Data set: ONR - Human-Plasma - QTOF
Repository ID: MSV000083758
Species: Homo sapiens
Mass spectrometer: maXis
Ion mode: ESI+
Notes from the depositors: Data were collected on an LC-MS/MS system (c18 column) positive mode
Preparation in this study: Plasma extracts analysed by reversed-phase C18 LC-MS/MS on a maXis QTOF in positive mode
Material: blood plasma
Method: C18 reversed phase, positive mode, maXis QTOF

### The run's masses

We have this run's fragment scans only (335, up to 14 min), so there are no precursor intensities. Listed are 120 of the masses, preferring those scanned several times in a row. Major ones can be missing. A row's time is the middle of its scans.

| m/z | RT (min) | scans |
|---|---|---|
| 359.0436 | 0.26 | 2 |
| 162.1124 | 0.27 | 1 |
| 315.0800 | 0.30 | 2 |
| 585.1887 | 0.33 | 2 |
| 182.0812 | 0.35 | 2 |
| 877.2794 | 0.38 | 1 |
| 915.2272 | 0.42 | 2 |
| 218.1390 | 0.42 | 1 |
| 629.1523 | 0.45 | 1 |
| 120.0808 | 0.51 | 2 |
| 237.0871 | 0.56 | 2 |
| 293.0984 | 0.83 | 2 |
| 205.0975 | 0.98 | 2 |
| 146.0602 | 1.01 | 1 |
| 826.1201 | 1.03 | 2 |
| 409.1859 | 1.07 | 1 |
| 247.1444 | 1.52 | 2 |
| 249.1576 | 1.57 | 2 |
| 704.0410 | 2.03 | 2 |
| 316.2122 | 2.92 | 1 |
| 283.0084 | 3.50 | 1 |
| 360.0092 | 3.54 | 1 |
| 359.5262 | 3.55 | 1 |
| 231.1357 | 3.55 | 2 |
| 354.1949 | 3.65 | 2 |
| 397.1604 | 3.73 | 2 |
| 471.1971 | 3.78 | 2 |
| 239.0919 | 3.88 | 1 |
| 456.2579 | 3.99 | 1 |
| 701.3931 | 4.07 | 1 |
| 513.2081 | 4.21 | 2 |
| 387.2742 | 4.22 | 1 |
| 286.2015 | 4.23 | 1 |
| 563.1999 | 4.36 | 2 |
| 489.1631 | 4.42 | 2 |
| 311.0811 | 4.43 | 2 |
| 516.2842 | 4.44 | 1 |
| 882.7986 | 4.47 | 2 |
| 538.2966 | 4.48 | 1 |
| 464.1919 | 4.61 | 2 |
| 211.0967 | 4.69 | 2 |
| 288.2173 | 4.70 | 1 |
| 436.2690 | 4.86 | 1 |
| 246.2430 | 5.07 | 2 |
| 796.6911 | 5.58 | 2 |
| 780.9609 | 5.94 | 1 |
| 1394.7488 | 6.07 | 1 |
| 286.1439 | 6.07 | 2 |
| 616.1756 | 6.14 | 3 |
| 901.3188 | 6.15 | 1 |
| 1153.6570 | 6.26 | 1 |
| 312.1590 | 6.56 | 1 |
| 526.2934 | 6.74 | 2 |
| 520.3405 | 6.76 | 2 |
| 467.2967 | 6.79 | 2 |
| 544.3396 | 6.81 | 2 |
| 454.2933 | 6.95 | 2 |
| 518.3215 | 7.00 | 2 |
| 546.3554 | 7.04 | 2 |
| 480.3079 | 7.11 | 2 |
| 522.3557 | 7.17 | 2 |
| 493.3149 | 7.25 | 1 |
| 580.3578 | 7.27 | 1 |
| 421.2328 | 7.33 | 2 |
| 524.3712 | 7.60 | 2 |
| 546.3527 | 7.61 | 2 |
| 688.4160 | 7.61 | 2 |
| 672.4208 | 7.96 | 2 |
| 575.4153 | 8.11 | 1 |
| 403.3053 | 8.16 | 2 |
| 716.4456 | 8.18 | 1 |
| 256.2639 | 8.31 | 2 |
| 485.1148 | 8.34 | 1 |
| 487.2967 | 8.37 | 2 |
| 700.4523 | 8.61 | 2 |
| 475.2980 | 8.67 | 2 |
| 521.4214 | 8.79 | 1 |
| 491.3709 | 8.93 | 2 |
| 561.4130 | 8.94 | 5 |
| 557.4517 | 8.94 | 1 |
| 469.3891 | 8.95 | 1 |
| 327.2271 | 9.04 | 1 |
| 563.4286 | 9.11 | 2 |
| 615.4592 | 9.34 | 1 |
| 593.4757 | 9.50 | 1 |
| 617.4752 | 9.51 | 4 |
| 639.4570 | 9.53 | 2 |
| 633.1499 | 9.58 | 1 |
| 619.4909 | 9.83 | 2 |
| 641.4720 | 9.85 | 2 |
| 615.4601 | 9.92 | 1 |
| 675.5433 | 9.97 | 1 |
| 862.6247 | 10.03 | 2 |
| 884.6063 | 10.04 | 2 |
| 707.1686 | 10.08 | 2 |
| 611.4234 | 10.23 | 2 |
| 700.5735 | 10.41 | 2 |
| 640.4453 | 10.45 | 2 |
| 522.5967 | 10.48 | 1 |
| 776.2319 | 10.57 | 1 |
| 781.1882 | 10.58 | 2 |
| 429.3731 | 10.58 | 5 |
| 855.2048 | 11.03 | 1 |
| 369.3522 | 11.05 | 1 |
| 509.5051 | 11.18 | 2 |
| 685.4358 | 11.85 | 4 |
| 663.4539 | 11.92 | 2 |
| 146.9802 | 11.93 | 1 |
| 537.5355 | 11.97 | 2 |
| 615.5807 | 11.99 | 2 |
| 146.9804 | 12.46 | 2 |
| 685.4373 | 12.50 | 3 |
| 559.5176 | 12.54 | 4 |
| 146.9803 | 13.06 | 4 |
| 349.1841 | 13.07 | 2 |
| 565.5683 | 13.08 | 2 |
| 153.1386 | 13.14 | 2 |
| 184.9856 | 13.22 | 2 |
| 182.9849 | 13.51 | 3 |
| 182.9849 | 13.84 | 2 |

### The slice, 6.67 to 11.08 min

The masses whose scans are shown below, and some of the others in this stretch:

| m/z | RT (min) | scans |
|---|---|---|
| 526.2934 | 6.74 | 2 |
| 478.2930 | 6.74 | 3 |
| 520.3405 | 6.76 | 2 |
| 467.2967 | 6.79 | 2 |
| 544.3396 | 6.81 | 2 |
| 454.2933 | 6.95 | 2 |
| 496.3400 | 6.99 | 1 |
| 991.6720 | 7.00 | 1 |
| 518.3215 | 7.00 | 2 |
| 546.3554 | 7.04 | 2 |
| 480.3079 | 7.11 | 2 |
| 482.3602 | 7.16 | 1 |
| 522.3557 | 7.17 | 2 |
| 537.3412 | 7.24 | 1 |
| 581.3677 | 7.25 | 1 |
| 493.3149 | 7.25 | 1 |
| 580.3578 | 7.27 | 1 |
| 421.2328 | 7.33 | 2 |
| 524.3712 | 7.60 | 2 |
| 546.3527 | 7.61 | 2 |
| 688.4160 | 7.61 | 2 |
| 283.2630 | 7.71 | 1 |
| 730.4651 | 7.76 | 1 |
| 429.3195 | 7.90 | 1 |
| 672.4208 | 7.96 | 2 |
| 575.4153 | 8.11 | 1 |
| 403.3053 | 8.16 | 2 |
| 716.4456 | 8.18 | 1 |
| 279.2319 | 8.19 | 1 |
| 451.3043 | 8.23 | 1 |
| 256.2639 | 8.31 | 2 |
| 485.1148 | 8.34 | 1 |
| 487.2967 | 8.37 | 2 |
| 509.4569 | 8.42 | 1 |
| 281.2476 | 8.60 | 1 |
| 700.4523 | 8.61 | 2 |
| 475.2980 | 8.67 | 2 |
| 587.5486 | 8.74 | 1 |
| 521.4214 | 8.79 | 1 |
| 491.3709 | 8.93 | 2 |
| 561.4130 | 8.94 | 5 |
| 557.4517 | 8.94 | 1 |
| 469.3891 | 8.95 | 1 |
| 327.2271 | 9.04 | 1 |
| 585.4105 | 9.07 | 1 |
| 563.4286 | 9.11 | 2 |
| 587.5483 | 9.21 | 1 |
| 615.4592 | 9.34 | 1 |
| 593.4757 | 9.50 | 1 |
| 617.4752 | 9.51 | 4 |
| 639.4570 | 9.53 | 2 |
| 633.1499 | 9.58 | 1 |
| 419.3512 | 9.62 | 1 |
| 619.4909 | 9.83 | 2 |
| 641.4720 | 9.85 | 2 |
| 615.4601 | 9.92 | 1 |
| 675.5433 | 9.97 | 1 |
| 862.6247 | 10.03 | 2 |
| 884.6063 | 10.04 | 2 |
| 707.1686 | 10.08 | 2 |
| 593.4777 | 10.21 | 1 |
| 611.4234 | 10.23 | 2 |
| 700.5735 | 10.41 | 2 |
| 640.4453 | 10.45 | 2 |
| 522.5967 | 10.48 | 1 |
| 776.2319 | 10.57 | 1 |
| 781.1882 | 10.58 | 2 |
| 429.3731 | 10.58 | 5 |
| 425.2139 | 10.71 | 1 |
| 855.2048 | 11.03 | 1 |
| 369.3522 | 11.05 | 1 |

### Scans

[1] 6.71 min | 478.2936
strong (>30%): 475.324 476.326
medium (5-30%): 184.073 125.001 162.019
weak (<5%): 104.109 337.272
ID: Ion formula C23H45NO7P+; adduct and structure open. Much of the strong signal is not assigned to this ion.

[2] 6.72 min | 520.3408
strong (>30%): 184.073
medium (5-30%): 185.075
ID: Probably LPC 18:2, C26H50NO7P, as [M+H]+. Confidence 0.83.
Assigned peaks: 184.073 C5H15NO4P+

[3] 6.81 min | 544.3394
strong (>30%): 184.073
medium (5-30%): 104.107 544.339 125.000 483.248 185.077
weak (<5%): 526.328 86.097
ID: Fragments are those of a lysophosphatidylcholine. Mass fits LPC 20:4, C28H50NO7P, as [M+H]+.
Assigned peaks: 86.097 C5H12N+ | 104.107 C5H14NO+ | 125.000 C2H6O4P+ | 184.073 C5H15NO4P+ | 526.328 C28H49NO6P+ (loss of H2O) | 544.339 C28H51NO7P+ precursor

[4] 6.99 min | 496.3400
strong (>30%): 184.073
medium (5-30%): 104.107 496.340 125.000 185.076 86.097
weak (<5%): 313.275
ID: Level 3: LPC 16:0 | C24H50NO7P | [M+H]+.
Assigned peaks: 86.097 C5H12N+ | 104.107 C5H14NO+ | 125.000 C2H6O4P+ | 184.073 C5H15NO4P+ | 313.275 C19H37O3+ | 496.340 C24H51NO7P+ precursor

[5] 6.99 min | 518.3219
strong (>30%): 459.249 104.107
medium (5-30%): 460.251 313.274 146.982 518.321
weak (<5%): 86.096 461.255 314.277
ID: Comes out with scan 4, and together they fit one molecule, C24H50NO7P, as [M+H]+ there and [M+Na]+ here. Tentative: LPC 16:0 (C24H50NO7P, [M+Na]+). (lysophosphatidylcholine).
Assigned peaks: 86.096 C5H12N+ | 104.107 C5H14NO+ | 146.982 C2H5NaO4P+ | 313.274 C19H37O3+ | 459.249 C21H41NaO7P+ (loss of C3H9N) | 518.321 C24H50NNaO7P+ precursor

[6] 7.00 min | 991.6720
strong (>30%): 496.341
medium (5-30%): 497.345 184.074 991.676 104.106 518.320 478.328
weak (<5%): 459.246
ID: Elutes with scan 4, and together they fit one molecule, C24H50NO7P, as [M+H]+ there and [2M+H]+ here. That would make the ion C48H101N2O14P2+.
Assigned peaks: 104.106 C5H14NO+ | 184.074 C5H15NO4P+ | 478.328 C24H49NO6P+ | 991.676 C48H101N2O14P2+ precursor

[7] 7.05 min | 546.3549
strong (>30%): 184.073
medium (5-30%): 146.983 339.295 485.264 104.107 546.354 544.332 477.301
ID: Tentatively the lipid LPC 20:3 (C28H52NO7P, [M+H]+). Confidence 0.70.
Assigned peaks: 104.107 C5H14NO+ | 184.073 C5H15NO4P+ | 546.354 C28H53NO7P+ precursor

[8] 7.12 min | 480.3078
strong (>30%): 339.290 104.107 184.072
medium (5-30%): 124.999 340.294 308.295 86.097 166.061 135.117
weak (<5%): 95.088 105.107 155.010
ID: Ion formula C23H47NO7P+; adduct and structure open. Confidence 1.00. Likely class: Glycerophospholipids.
Assigned peaks: 86.097 C5H12N+ | 104.107 C5H14NO+ | 124.999 C2H6O4P+ | 135.117 C10H15+ | 155.010 C3H8O5P+ | 308.295 C20H38NO+ | 339.290 C21H39O3+

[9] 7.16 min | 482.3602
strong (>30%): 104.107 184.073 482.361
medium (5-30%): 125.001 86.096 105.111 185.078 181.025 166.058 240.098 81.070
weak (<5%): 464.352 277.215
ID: Probably LPC O-16:0, C24H52NO6P, as [M+H]+. Confidence 0.74.
Assigned peaks: 81.070 C6H9+ | 86.096 C5H12N+ | 104.107 C5H14NO+ | 125.001 C2H6O4P+ | 184.073 C5H15NO4P+ | 482.361 C24H53NO6P+ precursor

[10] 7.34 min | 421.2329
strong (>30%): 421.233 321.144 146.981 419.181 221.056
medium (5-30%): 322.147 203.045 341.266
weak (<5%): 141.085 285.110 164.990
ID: Likely Tri(butoxyethyl)phosphate, CCCCOCCOP(=O)(OCCOCCCC)OCCOCCCC (C18H39O7P, [M+Na]+). Confidence 0.82. Likely class: Organic phosphoric acids and derivatives. A better scan would help confirm this.
Assigned peaks: 146.981 C2H5NaO4P+ | 203.045 C6H13NaO4P+ | 221.056 C6H15NaO5P+ | 285.110 C10H22O7P+ | 321.144 C12H27NaO6P+ | 341.266 C18H38NaO4+ (loss of HPO3) | 421.233 C18H39NaO7P+ precursor
Ranked candidates for C18H39O7P [M+Na]+: Tri(butoxyethyl)phosphate, CCCCOCCOP(=O)(OCCOCCCC)OCCOCCCC 0.82 | other 0.18

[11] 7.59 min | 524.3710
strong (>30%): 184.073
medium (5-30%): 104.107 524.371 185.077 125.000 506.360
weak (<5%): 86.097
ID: Lipid: LPC 18:0 (C26H54NO7P, [M+H]+).
Assigned peaks: 86.097 C5H12N+ | 104.107 C5H14NO+ | 125.000 C2H6O4P+ | 184.073 C5H15NO4P+ | 506.360 C26H53NO6P+ (loss of H2O) | 524.371 C26H55NO7P+ precursor

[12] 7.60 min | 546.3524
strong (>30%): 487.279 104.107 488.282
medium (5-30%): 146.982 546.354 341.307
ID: Elutes with scan 11, and together they fit one molecule, C26H54NO7P, as [M+H]+ there and [M+Na]+ here. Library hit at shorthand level: LPC 18:0 | C26H54NO7P | [M+Na]+. Class: lysophosphatidylcholine.
Assigned peaks: 104.107 C5H14NO+ | 146.982 C2H5NaO4P+ | 487.279 C23H45NaO7P+ (loss of C3H9N) | 546.354 C26H54NNaO7P+ precursor

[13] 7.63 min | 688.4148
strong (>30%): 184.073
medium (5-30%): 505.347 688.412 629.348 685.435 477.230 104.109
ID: Ion formula C33H64NNaO10P+; adduct and structure open. Confidence 0.97. Likely class: Glycerophospholipids. A better scan would help confirm this.

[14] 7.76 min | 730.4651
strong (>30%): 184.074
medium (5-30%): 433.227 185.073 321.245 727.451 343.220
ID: Probably PS 32:3, C38H68NO10P, as [M+H]+. Confidence 0.72.
Assigned peaks: 184.074 C5H15NO4P+

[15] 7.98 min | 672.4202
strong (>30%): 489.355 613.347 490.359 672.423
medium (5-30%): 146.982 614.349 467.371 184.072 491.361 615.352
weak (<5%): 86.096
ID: [M+Na]+ of PC 25:1;O, C33H64NO9P. Confidence 0.98.
Assigned peaks: 86.096 C5H12N+ | 146.982 C2H5NaO4P+ | 467.371 C26H52NaO5+ | 489.355 C28H50NaO5+ | 613.347 C30H55NaO9P+ (loss of C3H9N) | 672.423 C33H64NNaO9P+ precursor

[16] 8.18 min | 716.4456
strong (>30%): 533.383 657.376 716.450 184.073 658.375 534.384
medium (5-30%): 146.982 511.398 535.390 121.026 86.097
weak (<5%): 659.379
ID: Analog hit: PC 21:1;O2 | [M+Na]+ | delta +84.0939 | +C6H12. Ion C35H68NNaO10P+, neutral C35H68NO10P. Probably C6H12 more (longer chain); the site is not known. The formula is firmer than the structure.
Assigned peaks: 86.097 C5H12N+ | 146.982 C2H5NaO4P+ | 657.376 C32H59NaO10P+ (loss of C3H9N) | 716.450 C35H68NNaO10P+ precursor

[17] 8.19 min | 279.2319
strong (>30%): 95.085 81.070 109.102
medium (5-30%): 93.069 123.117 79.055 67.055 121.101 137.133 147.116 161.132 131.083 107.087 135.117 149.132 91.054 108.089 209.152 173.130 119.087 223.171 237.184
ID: Probably FA 18:3, C18H30O2, as [M+H]+. Confidence 0.81.
Assigned peaks: 67.055 C5H7+ | 79.055 C6H7+ | 81.070 C6H9+ | 91.054 C7H7+ | 93.069 C7H9+ | 95.085 C7H11+ | 109.102 C8H13+ | 121.101 C9H13+ | 123.117 C9H15+ | 135.117 C10H15+ | 137.133 C10H17+ | 149.132 C11H17+ | 161.132 C12H17+

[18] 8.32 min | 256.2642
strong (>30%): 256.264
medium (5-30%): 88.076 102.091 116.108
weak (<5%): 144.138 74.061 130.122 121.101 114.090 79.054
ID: [M+H]+ of C16H33NO; probably Palmitamide, CCCCCCCCCCCCCCCC(N)=O or a near isomer. Confidence 0.74. Likely class: Fatty Acyls.
Assigned peaks: 74.061 C3H8NO+ | 79.054 C6H7+ | 88.076 C4H10NO+ | 102.091 C5H12NO+ | 116.108 C6H14NO+ | 121.101 C9H13+ | 130.122 C7H16NO+ | 144.138 C8H18NO+ | 256.264 C16H34NO+ precursor

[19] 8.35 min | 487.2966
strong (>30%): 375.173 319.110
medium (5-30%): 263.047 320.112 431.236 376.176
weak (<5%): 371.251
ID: Tentatively CC(C)(C)c1cc2c(c(C(C)(C)C)c1)OP(=O)(O)Oc1c(cc(C(C)(C)C)cc1C(C)(C)C)C2 (C29H43O4P, [M+H]+). Confidence 0.58. Likely class: Organic phosphoric acids and derivatives.
Assigned peaks: 263.047 C13H12O4P+ | 319.110 C17H20O4P+ | 375.173 C21H28O4P+ | 431.236 C25H36O4P+ (loss of C4H8)
Ranked candidates for C29H43O4P [M+H]+: CC(C)(C)c1cc2c(c(C(C)(C)C)c1)OP(=O)(O)Oc1c(cc(C(C)(C)C)cc1C(C)(C)C)C2 0.58 | other 0.42

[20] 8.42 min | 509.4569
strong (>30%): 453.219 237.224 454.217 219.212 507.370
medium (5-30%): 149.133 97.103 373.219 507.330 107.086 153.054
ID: Best ion formula, uncertain: C32H61O4+.

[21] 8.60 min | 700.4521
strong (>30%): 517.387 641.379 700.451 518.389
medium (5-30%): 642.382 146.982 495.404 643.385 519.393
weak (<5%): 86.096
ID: Likely formula C35H68NO9P ([M+Na]+, ion C35H68NNaO9P+). Confidence 0.97. Likely class: Glycerophospholipids.
Assigned peaks: 86.096 C5H12N+ | 146.982 C2H5NaO4P+ | 495.404 C30H55O5+ | 517.387 C30H54NaO5+ | 641.379 C32H59NaO9P+ (loss of C3H9N) | 700.451 C35H68NNaO9P+ precursor

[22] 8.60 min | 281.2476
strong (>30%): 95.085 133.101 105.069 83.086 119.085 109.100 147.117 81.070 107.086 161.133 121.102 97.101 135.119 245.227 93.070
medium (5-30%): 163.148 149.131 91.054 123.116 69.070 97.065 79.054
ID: Ion formula C18H33O2+; adduct and structure open. Confidence 1.00. Likely class: Fatty Acyls.
Assigned peaks: 69.070 C5H9+ | 79.054 C6H7+ | 81.070 C6H9+ | 83.086 C6H11+ | 91.054 C7H7+ | 93.070 C7H9+ | 95.085 C7H11+ | 97.065 C6H9O+ | 97.101 C7H13+ | 105.069 C8H9+ | 107.086 C8H11+ | 109.100 C8H13+ | 119.085 C9H11+ | 121.102 C9H13+ | 123.116 C9H15+ | 133.101 C10H13+ | 147.117 C11H15+ | 163.148 C12H19+ | 245.227 C18H29+ (loss of 2 H2O)

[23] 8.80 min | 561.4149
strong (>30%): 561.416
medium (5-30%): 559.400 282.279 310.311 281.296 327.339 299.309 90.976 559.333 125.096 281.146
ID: Best ion formula, uncertain: C34H57O6+. A better scan would help confirm this.

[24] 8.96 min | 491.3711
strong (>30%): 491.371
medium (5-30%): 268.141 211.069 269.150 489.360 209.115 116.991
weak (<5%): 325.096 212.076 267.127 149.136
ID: Best ion formula, uncertain: C30H51O5+. A better scan would help confirm this.

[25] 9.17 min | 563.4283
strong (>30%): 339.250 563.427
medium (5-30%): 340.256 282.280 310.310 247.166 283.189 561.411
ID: Likely formula C32H60O6 ([M+Na]+, ion C32H60NaO6+). A better scan would help confirm this. Confidence 0.72.
Assigned peaks: 283.189 C16H27O4+ | 339.250 C18H36NaO4+ | 563.427 C32H60NaO6+ precursor

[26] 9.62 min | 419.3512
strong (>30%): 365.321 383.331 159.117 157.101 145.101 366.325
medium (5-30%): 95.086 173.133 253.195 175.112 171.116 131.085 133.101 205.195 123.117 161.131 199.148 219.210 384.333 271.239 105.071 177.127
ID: Ion formula C27H47O3+; adduct and structure open. Confidence 1.00. Likely class: Steroids and steroid derivatives.
Assigned peaks: 95.086 C7H11+ | 105.071 C8H9+ | 123.117 C9H15+ | 131.085 C10H11+ | 133.101 C10H13+ | 145.101 C11H13+ | 157.101 C12H13+ | 159.117 C12H15+ | 171.116 C13H15+ | 173.133 C13H17+ | 175.112 C12H15O+ | 177.127 C12H17O+ | 199.148 C15H19+ | 205.195 C15H25+ | 219.210 C16H27+ | 365.321 C27H41+ (loss of 3 H2O) | 383.331 C27H43O+ (loss of 2 H2O)

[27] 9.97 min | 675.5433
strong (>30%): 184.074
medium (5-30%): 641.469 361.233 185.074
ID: sphingomyelin; SM 32:1;O2; C37H75N2O6P; [M+H]+.
Assigned peaks: 184.074 C5H15NO4P+

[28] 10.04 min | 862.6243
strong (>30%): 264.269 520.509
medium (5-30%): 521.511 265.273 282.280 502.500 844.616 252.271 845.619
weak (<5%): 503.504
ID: C46H87NO13, seen as [M+H]+: Hex2Cer 18:1;O2/16:0. Belongs to dihexosylceramide.
Assigned peaks: 264.269 C18H34N+ | 282.280 C18H36NO+ | 520.509 C34H66NO2+ | 844.616 C46H86NO12+ (loss of H2O)

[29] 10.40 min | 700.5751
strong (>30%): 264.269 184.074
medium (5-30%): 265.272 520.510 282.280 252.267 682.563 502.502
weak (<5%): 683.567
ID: Fragments are those of a hexosylceramide. Mass fits HexCer 18:1;O2/16:0, C40H77NO8, as [M+H]+.
Assigned peaks: 264.269 C18H34N+ | 282.280 C18H36NO+ | 520.510 C34H66NO2+ | 682.563 C40H76NO7+ (loss of H2O)

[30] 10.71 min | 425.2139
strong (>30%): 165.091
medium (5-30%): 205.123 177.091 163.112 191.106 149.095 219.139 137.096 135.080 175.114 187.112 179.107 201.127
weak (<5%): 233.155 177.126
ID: Small ions: 163.112 C11H15O+, 137.096 C9H13O+.

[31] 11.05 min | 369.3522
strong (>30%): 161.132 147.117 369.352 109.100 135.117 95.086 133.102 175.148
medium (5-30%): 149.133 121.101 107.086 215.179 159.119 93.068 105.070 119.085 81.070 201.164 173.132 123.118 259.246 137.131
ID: Tentatively Cholesterol, CC(C)CCCC(C)C1CCC2C3CC=C4CC(O)CCC4(C)C3CCC12C (C27H46O, [M+H-H2O]+). Confidence 0.58. Likely class: Steroids and steroid derivatives.
Assigned peaks: 81.070 C6H9+ | 95.086 C7H11+ | 105.070 C8H9+ | 107.086 C8H11+ | 109.100 C8H13+ | 119.085 C9H11+ | 121.101 C9H13+ | 133.102 C10H13+ | 135.117 C10H15+ | 147.117 C11H15+ | 149.133 C11H17+ | 161.132 C12H17+ | 173.132 C13H17+ | 175.148 C13H19+ | 201.164 C15H21+ | 215.179 C16H23+ | 369.352 C27H45+ precursor
Ranked candidates for C27H46O [M+H-H2O]+: Cholesterol, CC(C)CCCC(C)C1CCC2C3CC=C4CC(O)CCC4(C)C3CCC12C 0.58 | other 0.42

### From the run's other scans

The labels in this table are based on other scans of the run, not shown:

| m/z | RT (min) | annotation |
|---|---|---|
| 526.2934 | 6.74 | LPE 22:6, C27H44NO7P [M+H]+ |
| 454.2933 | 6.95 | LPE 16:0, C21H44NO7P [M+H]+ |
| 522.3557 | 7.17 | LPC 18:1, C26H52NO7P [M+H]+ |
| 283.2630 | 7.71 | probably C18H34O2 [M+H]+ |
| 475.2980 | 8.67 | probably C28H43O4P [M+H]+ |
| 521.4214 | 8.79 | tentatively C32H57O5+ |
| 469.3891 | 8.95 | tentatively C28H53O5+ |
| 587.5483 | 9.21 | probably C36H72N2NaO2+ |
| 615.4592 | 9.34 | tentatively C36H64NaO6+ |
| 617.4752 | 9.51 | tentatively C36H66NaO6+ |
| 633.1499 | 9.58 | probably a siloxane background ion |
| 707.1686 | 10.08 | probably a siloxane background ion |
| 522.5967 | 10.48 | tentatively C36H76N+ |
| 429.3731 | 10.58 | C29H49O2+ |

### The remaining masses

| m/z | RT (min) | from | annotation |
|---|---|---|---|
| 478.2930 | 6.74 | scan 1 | probably C23H45NO7P+ (the spectrum may be mixed) |
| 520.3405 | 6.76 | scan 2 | likely LPC 18:2, C26H50NO7P [M+H]+ |
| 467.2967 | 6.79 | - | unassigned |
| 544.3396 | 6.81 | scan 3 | LPC 20:4, C28H50NO7P [M+H]+ |
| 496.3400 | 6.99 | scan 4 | LPC 16:0, C24H50NO7P [M+H]+ |
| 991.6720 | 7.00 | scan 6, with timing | probably [2M+H]+ of the molecule that gives 496.3400 (LPC 16:0) |
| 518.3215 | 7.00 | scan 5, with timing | probably [M+Na]+ of the molecule that gives 496.3400 (LPC 16:0) |
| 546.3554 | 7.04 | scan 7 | tentatively LPC 20:3, C28H52NO7P [M+H]+ |
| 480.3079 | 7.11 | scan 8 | C23H47NO7P+ |
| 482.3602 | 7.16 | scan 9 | likely LPC O-16:0, C24H52NO6P [M+H]+ |
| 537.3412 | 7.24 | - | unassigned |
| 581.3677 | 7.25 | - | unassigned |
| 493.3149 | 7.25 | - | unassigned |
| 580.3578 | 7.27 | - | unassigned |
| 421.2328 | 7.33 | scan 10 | likely Tri(butoxyethyl)phosphate, C18H39O7P [M+Na]+, usually a lab contaminant |
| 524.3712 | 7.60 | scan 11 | LPC 18:0, C26H54NO7P [M+H]+ |
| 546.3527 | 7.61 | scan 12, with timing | probably [M+Na]+ of the molecule that gives 524.3712 (LPC 18:0) |
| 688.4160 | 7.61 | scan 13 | probably C33H64NNaO10P+ |
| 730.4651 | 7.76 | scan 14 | likely PS 32:3, C38H68NO10P [M+H]+ |
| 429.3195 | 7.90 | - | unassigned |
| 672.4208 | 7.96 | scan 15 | PC 25:1;O, C33H64NO9P [M+Na]+ |
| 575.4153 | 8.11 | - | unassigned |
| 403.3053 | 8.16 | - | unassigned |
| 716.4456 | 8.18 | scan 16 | probably C35H68NO10P [M+Na]+ |
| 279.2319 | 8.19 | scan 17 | likely FA 18:3, C18H30O2 [M+H]+ |
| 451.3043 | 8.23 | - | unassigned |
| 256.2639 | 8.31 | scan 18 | likely Palmitamide or an isomer, C16H33NO [M+H]+, usually a lab contaminant |
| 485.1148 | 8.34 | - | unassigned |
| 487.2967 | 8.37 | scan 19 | tentatively CC(C)(C)c1cc2c(c(C(C)(C)C)c1)OP(=O)(O)Oc1c(cc(C(C)(C)C)cc1C(C)(C)C)C2, C29H43O4P [M+H]+, usually a lab contaminant |
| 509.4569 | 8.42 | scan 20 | tentatively C32H61O4+ |
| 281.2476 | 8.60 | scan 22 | C18H33O2+ |
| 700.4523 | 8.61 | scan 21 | probably C35H68NO9P [M+Na]+ |
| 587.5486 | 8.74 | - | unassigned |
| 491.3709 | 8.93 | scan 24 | tentatively C30H51O5+ |
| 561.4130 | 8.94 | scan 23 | tentatively C34H57O6+ |
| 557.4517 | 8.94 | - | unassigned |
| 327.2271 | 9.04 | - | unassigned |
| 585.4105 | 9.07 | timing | probably [M+2Na-H]+ of the molecule that gives 563.4286 (C32H60O6) |
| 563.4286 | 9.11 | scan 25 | probably C32H60O6 [M+Na]+ |
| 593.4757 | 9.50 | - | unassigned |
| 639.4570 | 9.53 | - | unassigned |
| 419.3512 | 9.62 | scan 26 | C27H47O3+ |
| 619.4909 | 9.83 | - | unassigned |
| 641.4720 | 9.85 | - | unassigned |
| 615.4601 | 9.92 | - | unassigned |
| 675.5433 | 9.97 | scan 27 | SM 32:1;O2, C37H75N2O6P [M+H]+ |
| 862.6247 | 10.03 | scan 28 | putatively Hex2Cer 18:1;O2/16:0, C46H87NO13 [M+H]+ |
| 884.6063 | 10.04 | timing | probably [M+Na]+ of the molecule that gives 862.6247 (putatively Hex2Cer 18:1;O2/16:0) |
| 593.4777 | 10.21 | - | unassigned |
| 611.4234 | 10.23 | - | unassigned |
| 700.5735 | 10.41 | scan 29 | HexCer 18:1;O2/16:0, C40H77NO8 [M+H]+ |
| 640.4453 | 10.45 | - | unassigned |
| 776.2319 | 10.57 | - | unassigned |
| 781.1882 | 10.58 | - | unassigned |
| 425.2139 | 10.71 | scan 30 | unassigned |
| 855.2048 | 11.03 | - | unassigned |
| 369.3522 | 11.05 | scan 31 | tentatively Cholesterol, C27H46O [M+H-H2O]+ |

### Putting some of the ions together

- At 6.99 min, 3 masses probably come from one molecule, LPC 16:0 (C24H50NO7P): 496.3400 [M+H]+, 518.3215 [M+Na]+ and 991.6720 [2M+H]+.
- At 7.60 min, 2 masses probably come from one molecule, LPC 18:0 (C26H54NO7P): 524.3712 [M+H]+ and 546.3527 [M+Na]+.
- At 9.11 min, 2 masses probably come from one molecule, C32H60O6: 563.4286 [M+Na]+ and 585.4105 [M+2Na-H]+.
- At 10.03 min, 2 masses probably come from one molecule, putatively Hex2Cer 18:1;O2/16:0 (C46H87NO13): 862.6247 [M+H]+ and 884.6063 [M+Na]+.